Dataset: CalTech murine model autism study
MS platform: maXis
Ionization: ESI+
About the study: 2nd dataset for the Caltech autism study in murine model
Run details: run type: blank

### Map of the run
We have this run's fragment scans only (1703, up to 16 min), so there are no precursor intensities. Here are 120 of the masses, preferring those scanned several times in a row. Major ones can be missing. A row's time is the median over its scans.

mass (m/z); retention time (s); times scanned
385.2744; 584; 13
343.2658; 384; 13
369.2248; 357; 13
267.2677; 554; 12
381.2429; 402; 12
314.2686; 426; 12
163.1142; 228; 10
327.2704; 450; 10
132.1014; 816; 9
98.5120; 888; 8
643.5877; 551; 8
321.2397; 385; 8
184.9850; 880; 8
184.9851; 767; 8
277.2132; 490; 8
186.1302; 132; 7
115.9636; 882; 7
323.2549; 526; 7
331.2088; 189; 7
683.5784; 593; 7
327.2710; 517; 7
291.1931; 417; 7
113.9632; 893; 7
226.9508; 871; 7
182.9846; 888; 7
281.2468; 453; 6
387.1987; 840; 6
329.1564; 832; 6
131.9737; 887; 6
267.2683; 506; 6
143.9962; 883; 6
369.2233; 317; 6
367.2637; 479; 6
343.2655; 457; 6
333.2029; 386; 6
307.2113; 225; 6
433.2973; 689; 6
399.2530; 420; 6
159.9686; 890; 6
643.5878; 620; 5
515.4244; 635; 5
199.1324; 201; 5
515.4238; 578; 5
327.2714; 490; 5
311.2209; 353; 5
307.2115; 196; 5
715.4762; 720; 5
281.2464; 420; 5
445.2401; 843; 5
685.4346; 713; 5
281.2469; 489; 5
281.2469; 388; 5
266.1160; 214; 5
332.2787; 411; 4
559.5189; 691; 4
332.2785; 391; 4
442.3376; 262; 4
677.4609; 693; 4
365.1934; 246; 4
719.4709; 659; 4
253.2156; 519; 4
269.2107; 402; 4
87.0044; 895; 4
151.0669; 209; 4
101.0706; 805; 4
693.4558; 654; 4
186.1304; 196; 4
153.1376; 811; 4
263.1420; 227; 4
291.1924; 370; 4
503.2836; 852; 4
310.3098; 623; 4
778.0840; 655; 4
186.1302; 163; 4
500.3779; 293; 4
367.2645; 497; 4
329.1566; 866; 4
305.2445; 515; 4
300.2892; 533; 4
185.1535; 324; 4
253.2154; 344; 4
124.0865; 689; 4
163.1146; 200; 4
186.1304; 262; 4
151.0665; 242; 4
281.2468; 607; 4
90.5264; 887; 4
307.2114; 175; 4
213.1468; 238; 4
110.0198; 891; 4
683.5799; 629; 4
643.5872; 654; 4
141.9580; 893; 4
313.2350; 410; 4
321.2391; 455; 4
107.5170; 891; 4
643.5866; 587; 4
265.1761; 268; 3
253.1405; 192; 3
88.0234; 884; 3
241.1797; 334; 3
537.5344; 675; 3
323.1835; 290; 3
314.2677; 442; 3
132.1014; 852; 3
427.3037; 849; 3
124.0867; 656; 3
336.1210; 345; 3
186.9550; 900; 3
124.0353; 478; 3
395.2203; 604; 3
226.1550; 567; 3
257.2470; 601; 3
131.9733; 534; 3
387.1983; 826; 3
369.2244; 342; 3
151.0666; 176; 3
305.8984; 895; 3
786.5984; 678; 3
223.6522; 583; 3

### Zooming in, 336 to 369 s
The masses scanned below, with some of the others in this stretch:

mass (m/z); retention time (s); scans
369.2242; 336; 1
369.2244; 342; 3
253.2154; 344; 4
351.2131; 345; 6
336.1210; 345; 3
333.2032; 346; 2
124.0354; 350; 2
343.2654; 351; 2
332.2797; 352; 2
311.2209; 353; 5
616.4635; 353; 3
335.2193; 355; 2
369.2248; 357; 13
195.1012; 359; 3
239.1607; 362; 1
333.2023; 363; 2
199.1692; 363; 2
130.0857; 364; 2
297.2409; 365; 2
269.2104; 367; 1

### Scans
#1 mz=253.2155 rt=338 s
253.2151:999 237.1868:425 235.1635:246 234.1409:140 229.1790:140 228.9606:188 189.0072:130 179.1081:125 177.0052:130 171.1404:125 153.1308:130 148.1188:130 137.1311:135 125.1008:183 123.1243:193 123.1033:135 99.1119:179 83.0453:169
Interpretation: Tentative composition C16H29O2+. Some main peaks are unassigned, so the spectrum may be mixed.

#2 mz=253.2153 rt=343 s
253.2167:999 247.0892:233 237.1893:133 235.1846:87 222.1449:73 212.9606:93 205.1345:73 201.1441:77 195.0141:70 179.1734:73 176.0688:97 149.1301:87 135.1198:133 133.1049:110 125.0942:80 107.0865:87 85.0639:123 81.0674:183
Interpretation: Tentative composition C16H29O2+. A better scan would help confirm this.

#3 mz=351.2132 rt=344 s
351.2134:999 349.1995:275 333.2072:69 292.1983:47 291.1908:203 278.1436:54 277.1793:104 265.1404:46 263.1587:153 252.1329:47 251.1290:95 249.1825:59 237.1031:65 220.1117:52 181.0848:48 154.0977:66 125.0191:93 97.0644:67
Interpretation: Neutral losses: C2H4O2 to 291.1908. No formula scored well. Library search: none.

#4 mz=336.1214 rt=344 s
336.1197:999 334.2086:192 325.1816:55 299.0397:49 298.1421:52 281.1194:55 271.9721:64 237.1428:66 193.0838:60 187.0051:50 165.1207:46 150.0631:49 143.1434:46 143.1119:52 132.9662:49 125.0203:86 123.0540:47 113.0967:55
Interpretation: Fragments with one fitting formula: 143.1434 C9H19O+, 113.0967 C7H13O+. No formula scored well. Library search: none.

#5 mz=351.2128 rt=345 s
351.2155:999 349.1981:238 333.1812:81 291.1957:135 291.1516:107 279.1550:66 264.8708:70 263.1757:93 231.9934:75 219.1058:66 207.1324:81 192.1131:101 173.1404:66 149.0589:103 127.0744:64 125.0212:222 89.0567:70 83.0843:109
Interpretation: Fragments with one fitting formula: 83.0843 C6H11+. No formula scored well. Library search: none.

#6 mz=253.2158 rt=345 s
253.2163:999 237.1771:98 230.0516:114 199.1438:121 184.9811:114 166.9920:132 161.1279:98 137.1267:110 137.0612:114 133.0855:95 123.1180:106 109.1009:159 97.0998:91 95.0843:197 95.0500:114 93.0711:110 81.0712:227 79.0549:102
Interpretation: Tentative composition C16H29O2+.

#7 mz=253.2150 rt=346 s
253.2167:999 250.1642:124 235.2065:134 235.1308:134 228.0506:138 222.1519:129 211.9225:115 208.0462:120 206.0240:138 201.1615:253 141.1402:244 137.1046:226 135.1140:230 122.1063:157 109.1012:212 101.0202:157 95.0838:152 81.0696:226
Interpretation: Tentative composition C16H29O2+. Some main peaks are unassigned, so the spectrum may be mixed.

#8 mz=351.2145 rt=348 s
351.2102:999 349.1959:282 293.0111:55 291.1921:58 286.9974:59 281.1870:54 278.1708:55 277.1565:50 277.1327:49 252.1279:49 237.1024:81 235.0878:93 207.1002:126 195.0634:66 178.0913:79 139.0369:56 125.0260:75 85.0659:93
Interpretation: Neutral losses: C2H4O2 to 291.1921. Fragments with one fitting formula: 85.0659 C5H9O+. No formula scored well. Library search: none.

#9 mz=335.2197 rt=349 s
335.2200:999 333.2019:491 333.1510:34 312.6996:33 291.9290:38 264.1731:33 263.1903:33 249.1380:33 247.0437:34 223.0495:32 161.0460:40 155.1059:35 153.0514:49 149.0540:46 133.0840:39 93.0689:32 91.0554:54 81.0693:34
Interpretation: Tentative composition C20H31O4+. A better scan would help confirm this.

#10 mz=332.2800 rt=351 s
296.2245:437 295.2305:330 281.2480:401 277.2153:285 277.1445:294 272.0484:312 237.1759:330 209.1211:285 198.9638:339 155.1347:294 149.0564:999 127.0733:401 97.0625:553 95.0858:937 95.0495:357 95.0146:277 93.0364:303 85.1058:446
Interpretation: Composition C18H38NO4+; not identified further. A better scan would help confirm this. Some main peaks are unassigned, so the spectrum may be mixed.

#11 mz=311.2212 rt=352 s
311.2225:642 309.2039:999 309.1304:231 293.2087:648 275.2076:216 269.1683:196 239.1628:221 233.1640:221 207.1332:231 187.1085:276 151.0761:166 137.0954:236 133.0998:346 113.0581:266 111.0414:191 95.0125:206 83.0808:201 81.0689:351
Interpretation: Composition C18H31O4+; not identified further.

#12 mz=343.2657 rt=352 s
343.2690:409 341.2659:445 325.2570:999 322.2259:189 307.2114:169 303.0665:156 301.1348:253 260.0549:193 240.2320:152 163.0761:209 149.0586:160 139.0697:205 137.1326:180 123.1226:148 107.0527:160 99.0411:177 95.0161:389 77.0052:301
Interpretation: Composition C23H35O2+; not identified further. A better scan would help confirm this. Some main peaks are unassigned, so the spectrum may be mixed.

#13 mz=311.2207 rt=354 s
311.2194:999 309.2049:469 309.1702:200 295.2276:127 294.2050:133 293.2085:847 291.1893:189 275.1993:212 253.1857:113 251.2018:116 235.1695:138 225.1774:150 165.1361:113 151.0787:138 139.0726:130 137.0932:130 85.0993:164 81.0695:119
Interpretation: Ion C18H31O4+, likely [M+H]+ of C18H30O4; structure open.

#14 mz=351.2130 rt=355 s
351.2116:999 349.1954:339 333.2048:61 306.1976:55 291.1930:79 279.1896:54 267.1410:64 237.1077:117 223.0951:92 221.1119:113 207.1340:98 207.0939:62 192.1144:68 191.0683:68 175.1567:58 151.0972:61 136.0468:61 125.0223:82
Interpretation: Neutral losses: C2H4O2 to 291.1930. Candidate ion formulas, none certain: C15H31N2O7+ 0.33. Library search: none.

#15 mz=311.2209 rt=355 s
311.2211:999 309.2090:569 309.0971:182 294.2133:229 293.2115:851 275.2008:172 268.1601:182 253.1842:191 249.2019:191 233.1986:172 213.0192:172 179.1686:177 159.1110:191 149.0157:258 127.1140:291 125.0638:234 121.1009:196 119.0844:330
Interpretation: Tentative composition C18H31O4+. Some main peaks are unassigned, so the spectrum may be mixed.

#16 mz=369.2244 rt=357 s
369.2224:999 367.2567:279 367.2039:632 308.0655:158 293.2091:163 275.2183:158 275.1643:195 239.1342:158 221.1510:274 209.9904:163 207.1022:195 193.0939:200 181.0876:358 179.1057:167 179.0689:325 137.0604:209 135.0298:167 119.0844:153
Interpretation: No formula scored well. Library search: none.

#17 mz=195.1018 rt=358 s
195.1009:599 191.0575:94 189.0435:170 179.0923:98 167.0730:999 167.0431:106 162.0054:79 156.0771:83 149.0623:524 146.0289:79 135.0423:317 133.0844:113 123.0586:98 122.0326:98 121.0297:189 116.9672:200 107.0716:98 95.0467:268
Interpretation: Ion C11H15O3+, likely [M+H]+ of C11H14O3; structure open. Some main peaks are unassigned, so the spectrum may be mixed.

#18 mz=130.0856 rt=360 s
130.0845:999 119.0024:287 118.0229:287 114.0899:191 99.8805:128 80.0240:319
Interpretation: Tentative composition C6H12NO2+.

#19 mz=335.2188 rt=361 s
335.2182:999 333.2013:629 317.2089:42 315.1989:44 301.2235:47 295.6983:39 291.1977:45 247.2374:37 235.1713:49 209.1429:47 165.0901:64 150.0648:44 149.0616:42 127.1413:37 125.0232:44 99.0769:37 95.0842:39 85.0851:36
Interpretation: Tentative composition C18H32NaO4+.

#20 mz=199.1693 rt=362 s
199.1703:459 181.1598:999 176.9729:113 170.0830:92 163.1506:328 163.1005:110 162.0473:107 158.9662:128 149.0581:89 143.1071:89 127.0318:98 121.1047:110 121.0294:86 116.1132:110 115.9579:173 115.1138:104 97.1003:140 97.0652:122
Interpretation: Ion C12H23O2+, likely [M+H]+ of C12H22O2; structure open.

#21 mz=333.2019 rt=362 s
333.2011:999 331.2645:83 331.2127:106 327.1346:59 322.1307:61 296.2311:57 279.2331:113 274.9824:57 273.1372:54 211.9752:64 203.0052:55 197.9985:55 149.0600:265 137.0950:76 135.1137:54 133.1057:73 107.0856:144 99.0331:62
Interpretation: Tentative composition C18H30NaO4+. Another ion of the same compound would help confirm this.

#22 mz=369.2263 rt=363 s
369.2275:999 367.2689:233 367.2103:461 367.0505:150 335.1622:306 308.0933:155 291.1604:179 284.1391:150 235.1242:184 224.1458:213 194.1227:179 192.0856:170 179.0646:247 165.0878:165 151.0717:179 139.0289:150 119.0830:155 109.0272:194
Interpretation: No formula scored well. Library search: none.

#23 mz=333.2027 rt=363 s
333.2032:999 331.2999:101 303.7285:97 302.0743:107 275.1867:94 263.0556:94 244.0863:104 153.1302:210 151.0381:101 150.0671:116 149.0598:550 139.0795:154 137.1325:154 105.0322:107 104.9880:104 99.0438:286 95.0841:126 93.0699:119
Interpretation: Tentative composition C18H30NaO4+. Another ion of the same compound would help confirm this.

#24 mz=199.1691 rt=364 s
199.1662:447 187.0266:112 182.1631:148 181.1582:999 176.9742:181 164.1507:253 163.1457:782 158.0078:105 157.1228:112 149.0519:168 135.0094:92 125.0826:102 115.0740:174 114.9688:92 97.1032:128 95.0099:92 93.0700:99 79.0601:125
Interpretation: [M+H]+ of C12H22O2; probably gamma-Dodecalactone, CCCCCCCCC1CCC(=O)O1 or a near isomer.

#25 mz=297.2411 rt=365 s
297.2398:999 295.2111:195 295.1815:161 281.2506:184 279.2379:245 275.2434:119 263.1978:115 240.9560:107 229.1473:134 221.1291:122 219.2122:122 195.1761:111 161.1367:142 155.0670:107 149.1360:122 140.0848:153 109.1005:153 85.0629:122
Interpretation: Tentative composition C18H33O3+. A better scan would help confirm this. Some main peaks are unassigned, so the spectrum may be mixed.

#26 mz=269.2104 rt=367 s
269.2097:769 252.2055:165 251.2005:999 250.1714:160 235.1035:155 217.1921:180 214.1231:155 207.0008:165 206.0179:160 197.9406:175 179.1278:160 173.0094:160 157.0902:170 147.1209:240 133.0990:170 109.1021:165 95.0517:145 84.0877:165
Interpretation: Tentative composition C16H29O3+. Some main peaks are unassigned, so the spectrum may be mixed.

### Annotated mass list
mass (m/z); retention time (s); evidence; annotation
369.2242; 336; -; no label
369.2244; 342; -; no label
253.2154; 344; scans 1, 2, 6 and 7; tentatively C16H29O2+ (the spectrum may be mixed)
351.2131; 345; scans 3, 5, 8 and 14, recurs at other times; no label (perhaps background, or a peak's tail)
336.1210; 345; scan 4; no label
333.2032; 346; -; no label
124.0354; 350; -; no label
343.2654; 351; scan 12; probably C23H35O2+ (the spectrum may be mixed)
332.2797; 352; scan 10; probably C18H38NO4+ (the spectrum may be mixed)
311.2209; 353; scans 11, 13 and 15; probably C18H30O4 [M+H]+
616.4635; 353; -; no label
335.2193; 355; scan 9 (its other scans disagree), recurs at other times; tentatively C20H31O4+ (perhaps background, or a peak's tail)
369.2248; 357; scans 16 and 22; no label
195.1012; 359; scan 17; probably C11H14O3 [M+H]+ (the spectrum may be mixed)
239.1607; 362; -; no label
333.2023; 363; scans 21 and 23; tentatively C18H30NaO4+
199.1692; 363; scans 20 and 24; likely gamma-Dodecalactone or an isomer, C12H22O2 [M+H]+
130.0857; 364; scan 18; tentatively C6H12NO2+
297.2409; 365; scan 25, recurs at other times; tentatively C18H33O3+ (the spectrum may be mixed) (perhaps background, or a peak's tail)
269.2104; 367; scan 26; tentatively C16H29O3+ (the spectrum may be mixed)